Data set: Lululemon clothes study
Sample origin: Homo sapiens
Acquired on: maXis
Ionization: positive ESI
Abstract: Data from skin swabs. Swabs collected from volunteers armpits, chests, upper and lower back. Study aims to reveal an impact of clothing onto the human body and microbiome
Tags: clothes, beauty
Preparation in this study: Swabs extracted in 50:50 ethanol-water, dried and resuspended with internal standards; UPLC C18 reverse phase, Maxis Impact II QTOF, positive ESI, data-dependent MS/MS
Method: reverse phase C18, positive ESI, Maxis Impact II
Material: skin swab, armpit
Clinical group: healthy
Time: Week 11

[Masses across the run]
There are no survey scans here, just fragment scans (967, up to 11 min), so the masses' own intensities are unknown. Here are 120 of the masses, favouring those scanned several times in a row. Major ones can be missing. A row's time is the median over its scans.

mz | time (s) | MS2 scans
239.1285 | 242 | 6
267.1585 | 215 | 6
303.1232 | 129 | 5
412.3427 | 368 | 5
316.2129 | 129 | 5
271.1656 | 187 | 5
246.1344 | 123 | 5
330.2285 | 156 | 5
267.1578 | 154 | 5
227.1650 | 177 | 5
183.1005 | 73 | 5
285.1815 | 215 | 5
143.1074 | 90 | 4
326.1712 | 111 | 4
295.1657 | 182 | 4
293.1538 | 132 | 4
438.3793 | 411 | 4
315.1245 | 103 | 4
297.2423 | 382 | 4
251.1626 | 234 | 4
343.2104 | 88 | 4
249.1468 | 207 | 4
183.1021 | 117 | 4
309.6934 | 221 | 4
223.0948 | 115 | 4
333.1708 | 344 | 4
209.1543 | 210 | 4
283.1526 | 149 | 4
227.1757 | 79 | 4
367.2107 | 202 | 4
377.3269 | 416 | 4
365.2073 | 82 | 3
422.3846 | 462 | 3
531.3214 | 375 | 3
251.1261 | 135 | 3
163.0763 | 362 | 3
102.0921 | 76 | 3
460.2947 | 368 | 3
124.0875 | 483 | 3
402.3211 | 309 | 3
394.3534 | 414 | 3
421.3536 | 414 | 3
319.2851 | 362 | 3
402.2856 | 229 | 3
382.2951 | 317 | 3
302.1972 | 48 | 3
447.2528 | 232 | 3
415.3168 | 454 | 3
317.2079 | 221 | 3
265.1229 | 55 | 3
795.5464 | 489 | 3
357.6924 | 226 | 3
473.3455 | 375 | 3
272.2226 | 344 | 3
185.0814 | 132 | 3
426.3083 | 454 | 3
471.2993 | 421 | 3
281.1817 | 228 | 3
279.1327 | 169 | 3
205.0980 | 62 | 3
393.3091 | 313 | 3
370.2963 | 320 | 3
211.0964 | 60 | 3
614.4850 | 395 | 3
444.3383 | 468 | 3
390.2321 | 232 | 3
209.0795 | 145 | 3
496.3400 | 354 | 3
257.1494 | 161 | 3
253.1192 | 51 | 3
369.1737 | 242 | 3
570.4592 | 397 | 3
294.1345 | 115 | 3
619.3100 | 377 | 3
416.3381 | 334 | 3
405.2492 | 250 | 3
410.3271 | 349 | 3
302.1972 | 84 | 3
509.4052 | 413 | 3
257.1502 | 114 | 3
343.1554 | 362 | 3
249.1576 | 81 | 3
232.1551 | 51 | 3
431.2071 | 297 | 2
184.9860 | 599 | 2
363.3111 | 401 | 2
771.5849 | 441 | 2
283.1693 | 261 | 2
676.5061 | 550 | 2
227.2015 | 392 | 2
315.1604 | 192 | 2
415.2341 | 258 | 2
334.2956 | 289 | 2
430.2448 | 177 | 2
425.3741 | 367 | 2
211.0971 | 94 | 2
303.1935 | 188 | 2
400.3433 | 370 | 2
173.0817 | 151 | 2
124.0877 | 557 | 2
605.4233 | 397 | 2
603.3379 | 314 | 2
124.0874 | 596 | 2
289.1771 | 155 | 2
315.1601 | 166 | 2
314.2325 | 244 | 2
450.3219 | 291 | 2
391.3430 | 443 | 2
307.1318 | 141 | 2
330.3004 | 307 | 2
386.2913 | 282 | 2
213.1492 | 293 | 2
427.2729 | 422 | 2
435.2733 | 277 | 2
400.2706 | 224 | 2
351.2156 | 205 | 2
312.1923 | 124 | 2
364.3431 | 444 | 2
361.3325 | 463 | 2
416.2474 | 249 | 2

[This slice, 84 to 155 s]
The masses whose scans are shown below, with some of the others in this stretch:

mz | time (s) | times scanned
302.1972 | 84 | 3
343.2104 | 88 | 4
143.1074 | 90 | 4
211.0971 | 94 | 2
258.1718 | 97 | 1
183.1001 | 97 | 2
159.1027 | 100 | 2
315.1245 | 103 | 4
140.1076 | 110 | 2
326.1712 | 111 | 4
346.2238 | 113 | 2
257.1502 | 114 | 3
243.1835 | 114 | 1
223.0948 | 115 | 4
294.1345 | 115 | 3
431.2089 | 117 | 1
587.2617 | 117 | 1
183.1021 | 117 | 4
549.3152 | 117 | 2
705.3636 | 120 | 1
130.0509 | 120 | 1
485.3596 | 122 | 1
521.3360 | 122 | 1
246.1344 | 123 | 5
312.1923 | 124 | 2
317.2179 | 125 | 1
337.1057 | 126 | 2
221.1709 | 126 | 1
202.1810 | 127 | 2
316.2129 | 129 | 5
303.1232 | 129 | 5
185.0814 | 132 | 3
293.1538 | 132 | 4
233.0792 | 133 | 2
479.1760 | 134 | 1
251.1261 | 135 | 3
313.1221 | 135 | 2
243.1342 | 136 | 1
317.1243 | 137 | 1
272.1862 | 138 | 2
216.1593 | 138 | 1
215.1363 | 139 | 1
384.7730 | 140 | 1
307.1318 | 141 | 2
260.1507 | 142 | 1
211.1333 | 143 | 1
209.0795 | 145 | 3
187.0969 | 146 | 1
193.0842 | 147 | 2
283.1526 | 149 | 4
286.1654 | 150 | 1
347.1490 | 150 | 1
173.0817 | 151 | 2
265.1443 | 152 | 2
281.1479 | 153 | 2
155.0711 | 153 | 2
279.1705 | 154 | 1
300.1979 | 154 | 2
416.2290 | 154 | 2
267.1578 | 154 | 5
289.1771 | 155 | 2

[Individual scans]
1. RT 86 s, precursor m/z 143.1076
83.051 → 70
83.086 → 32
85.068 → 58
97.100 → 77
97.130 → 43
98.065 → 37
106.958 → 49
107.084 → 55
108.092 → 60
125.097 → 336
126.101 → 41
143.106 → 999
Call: Ion C8H15O2+, likely [M+H]+ of C8H14O2; structure open. (p = 0.93). Likely class: Lactones.
Chance of each structure for C8H14O2 [M+H]+:
- CCCC1CCCC(=O)O1: 0.24
- gamma-Octanolactone, CCCCC1CCC(=O)O1: 0.12
- other: 0.64
Peaks:
- 143.106: C8H15O2+ precursor
- 125.097: C8H13O+ loss of H2O
- 107.084: C8H11+ loss of 2 H2O
- 97.100: C7H13+ loss of CH2O2
- 83.086: C6H11+ loss of C2H4O2

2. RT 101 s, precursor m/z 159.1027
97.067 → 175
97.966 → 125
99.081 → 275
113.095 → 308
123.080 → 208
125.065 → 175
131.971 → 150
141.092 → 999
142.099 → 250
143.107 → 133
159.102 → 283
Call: Ion C8H15O3+, likely [M+H]+ of C8H14O3; structure open. (p = 0.91).
Chance of each structure for C8H14O3 [M+H]+:
- hex-3-en-1-yl methyl carbonate, CCC=CCCOC(=O)OC: 0.08
- 3-hydroxy-4-(2-methylpropyl)oxolan-2-one, CC(C)CC1COC(=O)C1O: 0.05
- 5-Oxooctanoic acid, CCCC(=O)CCCC(=O)O: 0.04
- other: 0.83
Peaks:
- 159.102: C8H15O3+ precursor
- 141.092: C8H13O2+ loss of H2O
- 123.080: C8H11O+ loss of 2 H2O
- 113.095: C7H13O+ loss of CH2O2
- 99.081: C6H11O+ loss of C2H4O2

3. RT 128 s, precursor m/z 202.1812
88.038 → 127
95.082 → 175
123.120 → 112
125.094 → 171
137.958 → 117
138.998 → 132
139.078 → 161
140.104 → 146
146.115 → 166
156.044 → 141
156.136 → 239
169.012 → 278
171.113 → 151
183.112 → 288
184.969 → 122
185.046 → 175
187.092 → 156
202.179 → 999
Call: Tentative composition C11H24NO2+. This scan alone may not settle the call. Much of the strong signal is not assigned to this ion.

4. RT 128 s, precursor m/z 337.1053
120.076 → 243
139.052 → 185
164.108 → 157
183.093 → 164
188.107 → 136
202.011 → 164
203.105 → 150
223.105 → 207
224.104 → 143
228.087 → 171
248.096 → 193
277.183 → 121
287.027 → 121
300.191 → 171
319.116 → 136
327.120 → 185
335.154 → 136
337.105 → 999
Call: Tentative composition C18H18NaO5+. Another ion of the same compound would help confirm this.

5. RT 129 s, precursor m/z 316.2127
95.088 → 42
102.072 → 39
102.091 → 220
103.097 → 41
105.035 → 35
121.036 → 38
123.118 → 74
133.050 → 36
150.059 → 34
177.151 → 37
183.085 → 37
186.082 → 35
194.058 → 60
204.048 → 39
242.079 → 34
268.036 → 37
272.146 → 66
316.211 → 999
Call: Tentative composition C16H30NO5+. This scan alone may not settle the call.

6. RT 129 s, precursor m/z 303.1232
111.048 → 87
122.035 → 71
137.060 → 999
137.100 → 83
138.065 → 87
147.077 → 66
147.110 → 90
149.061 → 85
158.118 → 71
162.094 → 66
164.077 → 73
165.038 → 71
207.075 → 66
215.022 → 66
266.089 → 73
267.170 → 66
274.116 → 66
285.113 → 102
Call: Tentative composition C17H19O5+. (p = 0.63).
Peaks:
- 285.113: C17H17O4+ loss of H2O
- 149.061: C9H9O2+
- 137.060: C8H9O2+

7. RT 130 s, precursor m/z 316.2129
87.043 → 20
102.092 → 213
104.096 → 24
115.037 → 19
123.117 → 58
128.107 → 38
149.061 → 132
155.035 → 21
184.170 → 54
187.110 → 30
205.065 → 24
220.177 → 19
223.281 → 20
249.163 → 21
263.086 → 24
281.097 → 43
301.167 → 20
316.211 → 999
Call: Ion C16H30NO5+, likely [M+H]+ of C16H29NO5; structure open. This scan alone may not settle the call. (p = 0.81).
Chance of each structure for C16H29NO5 [M+H]+:
- COC(=O)CCC(=O)OCCN1C(C)(C)CC(O)CC1(C)C: 0.09
- CC1(C)CC(OC(=O)CCCC(=O)O)CC(C)(C)N1CCO (in silico): 0.03
- other: 0.88
Peaks:
- 316.211: C16H30NO5+ precursor
- 187.110: C13H15O+
- 184.170: C11H22NO+
- 155.035: C7H7O4+
- 149.061: C9H9O2+
- 128.107: C7H14NO+
- 123.117: C9H15+
- 102.092: C5H12NO+
- 87.043: C4H7O2+

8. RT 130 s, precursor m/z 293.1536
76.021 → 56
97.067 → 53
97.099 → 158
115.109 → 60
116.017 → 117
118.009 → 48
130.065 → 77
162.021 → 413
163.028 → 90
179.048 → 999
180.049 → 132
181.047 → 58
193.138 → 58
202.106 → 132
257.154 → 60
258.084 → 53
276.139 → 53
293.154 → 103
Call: Tentatively S-(1-hydroxy-3-methylhexan-3-yl)-cysteinylglycine, CCCC(C)(CCO)SCC(N)C(=O)NCC(=O)O or a related isomer (C12H24N2O4S, [M+H]+). (p = 0.69). Likely class: Carboxylic acids and derivatives.
Peaks:
- 293.154: C12H25N2O4S+ precursor
- 202.106: C9H16NO4+ loss of C3H9NS
- 193.138: C8H21N2OS+
- 179.048: C5H11N2O3S+
- 162.021: C5H8NO3S+
- 130.065: C9H8N+
- 116.017: C4H6NOS+
- 76.021: C2H6NS+

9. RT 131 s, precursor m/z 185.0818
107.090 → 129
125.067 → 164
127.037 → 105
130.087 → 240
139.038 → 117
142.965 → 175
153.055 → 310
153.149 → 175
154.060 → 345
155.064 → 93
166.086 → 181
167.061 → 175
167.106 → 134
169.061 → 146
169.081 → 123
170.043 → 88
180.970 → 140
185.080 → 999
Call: Composition C9H13O4+; not identified further. This scan alone may not settle the call. Much of the strong signal is not assigned to this ion.

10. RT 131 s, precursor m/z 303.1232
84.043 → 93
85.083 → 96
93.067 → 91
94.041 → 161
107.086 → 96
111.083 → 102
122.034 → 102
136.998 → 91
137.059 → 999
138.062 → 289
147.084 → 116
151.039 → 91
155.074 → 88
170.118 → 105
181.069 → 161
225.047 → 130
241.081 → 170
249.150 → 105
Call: Tentative composition C17H19O5+. (p = 0.58).
Peaks:
- 151.039: C8H7O3+
- 137.059: C8H9O2+
- 107.086: C8H11+

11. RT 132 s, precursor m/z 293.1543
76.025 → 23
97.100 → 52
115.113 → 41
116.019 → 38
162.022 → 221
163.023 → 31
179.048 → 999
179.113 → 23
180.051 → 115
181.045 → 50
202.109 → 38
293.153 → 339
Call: [M+H]+ of C12H24N2O4S; probably S-(1-hydroxy-3-methylhexan-3-yl)-cysteinylglycine, CCCC(C)(CCO)SCC(N)C(=O)NCC(=O)O or a near isomer. (p = 0.72). Likely class: Carboxylic acids and derivatives.
Peaks:
- 293.153: C12H25N2O4S+ precursor
- 179.048: C5H11N2O3S+
- 162.022: C5H8NO3S+
- 115.113: C7H15O+
- 97.100: C7H13+

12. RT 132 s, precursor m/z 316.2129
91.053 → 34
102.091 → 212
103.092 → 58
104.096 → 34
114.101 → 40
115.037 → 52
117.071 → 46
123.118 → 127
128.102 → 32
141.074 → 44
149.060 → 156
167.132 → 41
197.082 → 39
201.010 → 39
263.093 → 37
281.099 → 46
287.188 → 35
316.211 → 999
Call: Tentative composition C16H30NO5+. This scan alone may not settle the call.

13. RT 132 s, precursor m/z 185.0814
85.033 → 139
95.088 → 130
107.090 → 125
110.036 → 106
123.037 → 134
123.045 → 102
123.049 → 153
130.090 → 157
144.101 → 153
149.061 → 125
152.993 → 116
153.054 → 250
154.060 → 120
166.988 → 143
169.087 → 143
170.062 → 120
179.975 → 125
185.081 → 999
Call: Composition C9H13O4+; not identified further. This scan alone may not settle the call.

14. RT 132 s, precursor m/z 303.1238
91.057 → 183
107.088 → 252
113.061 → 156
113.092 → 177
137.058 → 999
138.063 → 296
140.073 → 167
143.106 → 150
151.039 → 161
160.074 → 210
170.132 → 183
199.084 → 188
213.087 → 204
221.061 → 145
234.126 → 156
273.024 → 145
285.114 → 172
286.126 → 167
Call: Composition C17H19O5+; not identified further. This scan alone may not settle the call. Much of the strong signal is not assigned to this ion.

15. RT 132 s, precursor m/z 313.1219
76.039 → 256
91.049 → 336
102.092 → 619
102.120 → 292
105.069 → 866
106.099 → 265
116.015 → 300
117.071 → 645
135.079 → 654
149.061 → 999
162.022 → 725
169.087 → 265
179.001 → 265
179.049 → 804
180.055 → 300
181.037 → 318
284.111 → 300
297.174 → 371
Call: Ion C14H21N2O4S+, likely [M+H]+ of C14H20N2O4S; structure open. (p = 0.91). Likely class: Carboxylic acids and derivatives. This scan alone may not settle the call.
Peaks:
- 169.087: C9H13O3+
- 162.022: C5H8NO3S+
- 135.079: C9H11O+
- 105.069: C8H9+
- 102.092: C5H12NO+
- 91.049: C2H7N2O2+
- 76.039: C2H6NO2+

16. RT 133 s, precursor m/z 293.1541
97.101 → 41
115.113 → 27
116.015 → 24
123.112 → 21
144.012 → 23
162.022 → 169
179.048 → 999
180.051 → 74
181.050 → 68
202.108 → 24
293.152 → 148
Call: [M+H]+ of C12H24N2O4S; probably S-(1-hydroxy-3-methylhexan-3-yl)-cysteinylglycine, CCCC(C)(CCO)SCC(N)C(=O)NCC(=O)O or a near isomer. (p = 0.73).
Peaks:
- 293.152: C12H25N2O4S+ precursor
- 179.048: C5H11N2O3S+
- 162.022: C5H8NO3S+
- 97.101: C7H13+

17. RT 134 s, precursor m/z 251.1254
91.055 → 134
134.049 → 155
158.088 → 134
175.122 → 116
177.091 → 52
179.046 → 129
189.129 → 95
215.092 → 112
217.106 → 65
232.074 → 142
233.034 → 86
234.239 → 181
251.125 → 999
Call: Tentative composition C12H20NaO4+. This scan alone may not settle the call.

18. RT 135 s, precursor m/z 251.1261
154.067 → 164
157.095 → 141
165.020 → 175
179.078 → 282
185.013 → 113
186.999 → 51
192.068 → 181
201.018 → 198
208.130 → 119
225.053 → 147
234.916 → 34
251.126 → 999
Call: Tentative composition C12H20NaO4+. This scan alone may not settle the call. Much of the strong signal is not assigned to this ion.

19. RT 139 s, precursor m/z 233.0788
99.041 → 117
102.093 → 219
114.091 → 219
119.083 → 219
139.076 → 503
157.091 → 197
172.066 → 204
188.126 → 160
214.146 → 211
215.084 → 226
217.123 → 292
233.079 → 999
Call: Tentative composition C11H14NaO4+. Another ion of the same compound would help confirm this.

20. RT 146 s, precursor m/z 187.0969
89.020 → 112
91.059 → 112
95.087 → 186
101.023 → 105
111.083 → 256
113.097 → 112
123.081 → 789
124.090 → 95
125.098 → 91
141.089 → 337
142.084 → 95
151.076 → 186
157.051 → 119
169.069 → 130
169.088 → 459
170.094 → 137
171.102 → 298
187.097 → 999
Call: Ion C9H15O4+, likely [M+H]+ of C9H14O4; structure open. (p = 0.84).
Peaks:
- 187.097: C9H15O4+ precursor
- 169.088: C9H13O3+ loss of H2O
- 157.051: C7H9O4+ loss of C2H6
- 151.076: C9H11O2+ loss of 2 H2O
- 125.098: C8H13O+ loss of CH2O3
- 123.081: C8H11O+ loss of CH2O2 + H2O
- 113.097: C7H13O+ loss of C2H2O3
- 101.023: C4H5O3+ loss of C5H10O
- 95.087: C7H11+ loss of C2H4O4

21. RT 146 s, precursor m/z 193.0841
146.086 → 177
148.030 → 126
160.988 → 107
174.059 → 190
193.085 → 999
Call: Tentative composition C9H14NaO3+. This scan alone may not settle the call.

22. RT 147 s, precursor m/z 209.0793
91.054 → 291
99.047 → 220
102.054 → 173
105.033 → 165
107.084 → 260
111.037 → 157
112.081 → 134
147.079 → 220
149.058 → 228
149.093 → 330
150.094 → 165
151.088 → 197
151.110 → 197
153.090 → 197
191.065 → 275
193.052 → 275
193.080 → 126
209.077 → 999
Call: Appears at about the same time as scan 20, and together they fit one molecule, C9H14O4, as [M+H]+ there and [M+Na]+ here. That would make the ion C9H14NaO4+.

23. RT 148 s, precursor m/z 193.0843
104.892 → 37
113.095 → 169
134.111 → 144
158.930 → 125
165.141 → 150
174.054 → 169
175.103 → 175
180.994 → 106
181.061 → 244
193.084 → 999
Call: Tentative composition C9H14NaO3+. This scan alone may not settle the call.

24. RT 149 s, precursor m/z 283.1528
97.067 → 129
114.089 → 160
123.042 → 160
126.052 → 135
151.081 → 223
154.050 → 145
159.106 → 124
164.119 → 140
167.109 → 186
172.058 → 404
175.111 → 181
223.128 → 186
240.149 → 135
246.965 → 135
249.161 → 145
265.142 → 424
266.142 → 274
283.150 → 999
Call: Losses from the precursor: H2O to 265.142, HNCO to 240.149.

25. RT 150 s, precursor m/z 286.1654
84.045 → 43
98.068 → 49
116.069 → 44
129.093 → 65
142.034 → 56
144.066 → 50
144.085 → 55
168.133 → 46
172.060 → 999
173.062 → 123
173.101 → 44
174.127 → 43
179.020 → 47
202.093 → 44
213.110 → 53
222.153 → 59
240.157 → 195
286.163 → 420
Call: Ion C14H24NO5+, likely [M+H]+ of C14H23NO5; structure open. (p = 0.90). Likely class: Carboxylic acids and derivatives. This scan alone may not settle the call.
Peaks:
- 286.163: C14H24NO5+ precursor
- 240.157: C13H22NO3+ loss of CH2O2
- 213.110: C11H17O4+ loss of C3H7NO
- 174.127: C12H16N+
- 172.060: C7H10NO4+
- 144.066: C6H10NO3+
- 129.093: C7H13O2+
- 84.045: C4H6NO+

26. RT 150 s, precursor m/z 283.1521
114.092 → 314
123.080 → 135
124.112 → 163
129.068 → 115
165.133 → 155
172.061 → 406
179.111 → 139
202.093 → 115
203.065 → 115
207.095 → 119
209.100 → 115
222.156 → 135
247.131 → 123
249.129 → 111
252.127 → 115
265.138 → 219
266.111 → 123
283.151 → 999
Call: Tentative composition C15H23O5+. This scan alone may not settle the call. Much of the strong signal is not assigned to this ion.

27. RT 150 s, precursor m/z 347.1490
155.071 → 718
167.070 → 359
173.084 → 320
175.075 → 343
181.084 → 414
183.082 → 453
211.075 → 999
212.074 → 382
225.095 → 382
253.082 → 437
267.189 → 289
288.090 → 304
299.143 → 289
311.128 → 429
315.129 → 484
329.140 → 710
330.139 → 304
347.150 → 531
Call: Tentative composition C19H23O6+. Much of the strong signal is not assigned to this ion.

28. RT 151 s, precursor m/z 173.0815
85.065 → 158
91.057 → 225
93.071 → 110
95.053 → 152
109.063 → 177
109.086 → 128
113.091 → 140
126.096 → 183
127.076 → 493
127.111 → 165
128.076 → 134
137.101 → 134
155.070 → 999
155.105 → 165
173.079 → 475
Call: Ion C8H13O4+, likely [M+H]+ of C8H12O4; structure open. This scan alone may not settle the call. (p = 0.88).
Peaks:
- 173.079: C8H13O4+ precursor
- 155.070: C8H11O3+ loss of H2O
- 127.076: C7H11O2+ loss of CH2O2
- 109.063: C7H9O+ loss of CH2O2 + H2O
- 93.071: C7H9+ loss of CH4O4
- 85.065: C5H9O+ loss of C3H4O3

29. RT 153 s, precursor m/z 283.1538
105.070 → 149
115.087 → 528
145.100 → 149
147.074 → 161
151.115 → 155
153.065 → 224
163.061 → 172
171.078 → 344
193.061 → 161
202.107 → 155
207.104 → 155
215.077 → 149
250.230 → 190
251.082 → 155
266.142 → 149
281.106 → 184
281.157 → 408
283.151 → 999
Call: Tentative composition C15H23O5+. This scan alone may not settle the call. Much of the strong signal is not assigned to this ion.

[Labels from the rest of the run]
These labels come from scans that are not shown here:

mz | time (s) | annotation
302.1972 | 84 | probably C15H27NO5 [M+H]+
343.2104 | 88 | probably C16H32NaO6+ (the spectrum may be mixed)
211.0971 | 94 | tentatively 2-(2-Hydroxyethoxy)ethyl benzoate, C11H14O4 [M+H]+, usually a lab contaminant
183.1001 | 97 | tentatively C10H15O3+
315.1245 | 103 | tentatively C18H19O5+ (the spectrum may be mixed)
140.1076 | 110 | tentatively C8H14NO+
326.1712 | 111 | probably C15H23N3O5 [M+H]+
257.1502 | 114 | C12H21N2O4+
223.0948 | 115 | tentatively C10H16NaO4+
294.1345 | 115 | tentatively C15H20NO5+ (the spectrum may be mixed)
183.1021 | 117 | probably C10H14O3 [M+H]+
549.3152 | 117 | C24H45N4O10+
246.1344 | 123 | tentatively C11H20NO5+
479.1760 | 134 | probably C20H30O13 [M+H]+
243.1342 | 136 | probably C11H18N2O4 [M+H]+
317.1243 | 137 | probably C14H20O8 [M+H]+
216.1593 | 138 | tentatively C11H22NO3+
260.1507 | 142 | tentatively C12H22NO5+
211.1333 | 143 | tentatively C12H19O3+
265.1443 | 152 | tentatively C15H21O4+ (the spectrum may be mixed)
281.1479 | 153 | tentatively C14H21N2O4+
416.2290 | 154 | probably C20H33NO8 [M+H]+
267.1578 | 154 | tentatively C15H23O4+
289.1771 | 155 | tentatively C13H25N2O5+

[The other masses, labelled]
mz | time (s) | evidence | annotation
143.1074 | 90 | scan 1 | probably C8H14O2 [M+H]+
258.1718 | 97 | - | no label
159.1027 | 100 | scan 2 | probably C8H14O3 [M+H]+
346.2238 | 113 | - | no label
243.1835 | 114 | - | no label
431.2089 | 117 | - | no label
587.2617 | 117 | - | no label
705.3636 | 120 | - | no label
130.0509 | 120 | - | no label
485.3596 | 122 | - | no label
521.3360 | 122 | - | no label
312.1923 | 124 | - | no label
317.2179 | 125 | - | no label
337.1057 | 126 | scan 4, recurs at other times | tentatively C18H18NaO5+ (perhaps background, or a peak's tail)
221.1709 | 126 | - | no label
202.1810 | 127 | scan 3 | tentatively C11H24NO2+ (the spectrum may be mixed)
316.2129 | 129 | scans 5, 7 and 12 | probably C16H29NO5 [M+H]+
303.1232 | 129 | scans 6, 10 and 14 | tentatively C17H19O5+
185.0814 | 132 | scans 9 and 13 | probably C9H13O4+ (the spectrum may be mixed)
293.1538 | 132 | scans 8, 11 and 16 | likely S-(1-hydroxy-3-methylhexan-3-yl)-cysteinylglycine or an isomer, C12H24N2O4S [M+H]+
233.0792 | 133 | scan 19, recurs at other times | tentatively C11H14NaO4+ (perhaps background, or a peak's tail)
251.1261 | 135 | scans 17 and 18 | tentatively C12H20NaO4+
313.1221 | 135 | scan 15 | probably C14H20N2O4S [M+H]+
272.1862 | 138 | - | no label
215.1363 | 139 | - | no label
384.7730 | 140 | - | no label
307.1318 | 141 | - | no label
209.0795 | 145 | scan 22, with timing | probably [M+Na]+ of the molecule that gives 187.0969 (C9H14O4)
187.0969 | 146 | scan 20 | probably C9H14O4 [M+H]+
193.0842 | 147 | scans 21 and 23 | tentatively C9H14NaO3+
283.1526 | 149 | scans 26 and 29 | tentatively C15H23O5+ (the spectrum may be mixed)
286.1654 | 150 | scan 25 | probably C14H23NO5 [M+H]+
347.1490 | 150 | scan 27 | tentatively C19H23O6+ (the spectrum may be mixed)
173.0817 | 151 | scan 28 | probably C8H12O4 [M+H]+
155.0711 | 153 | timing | probably [M+H-H2O]+ of the molecule that gives 173.0817 (C8H12O4)
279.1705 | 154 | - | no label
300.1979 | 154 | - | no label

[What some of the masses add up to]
- At 146 s, 2 masses probably come from one molecule, C9H14O4: 187.0969 [M+H]+ and 209.0795 [M+Na]+.
- At 151 s, 2 masses probably come from one molecule, C8H12O4: 173.0817 [M+H]+ and 155.0711 [M+H-H2O]+.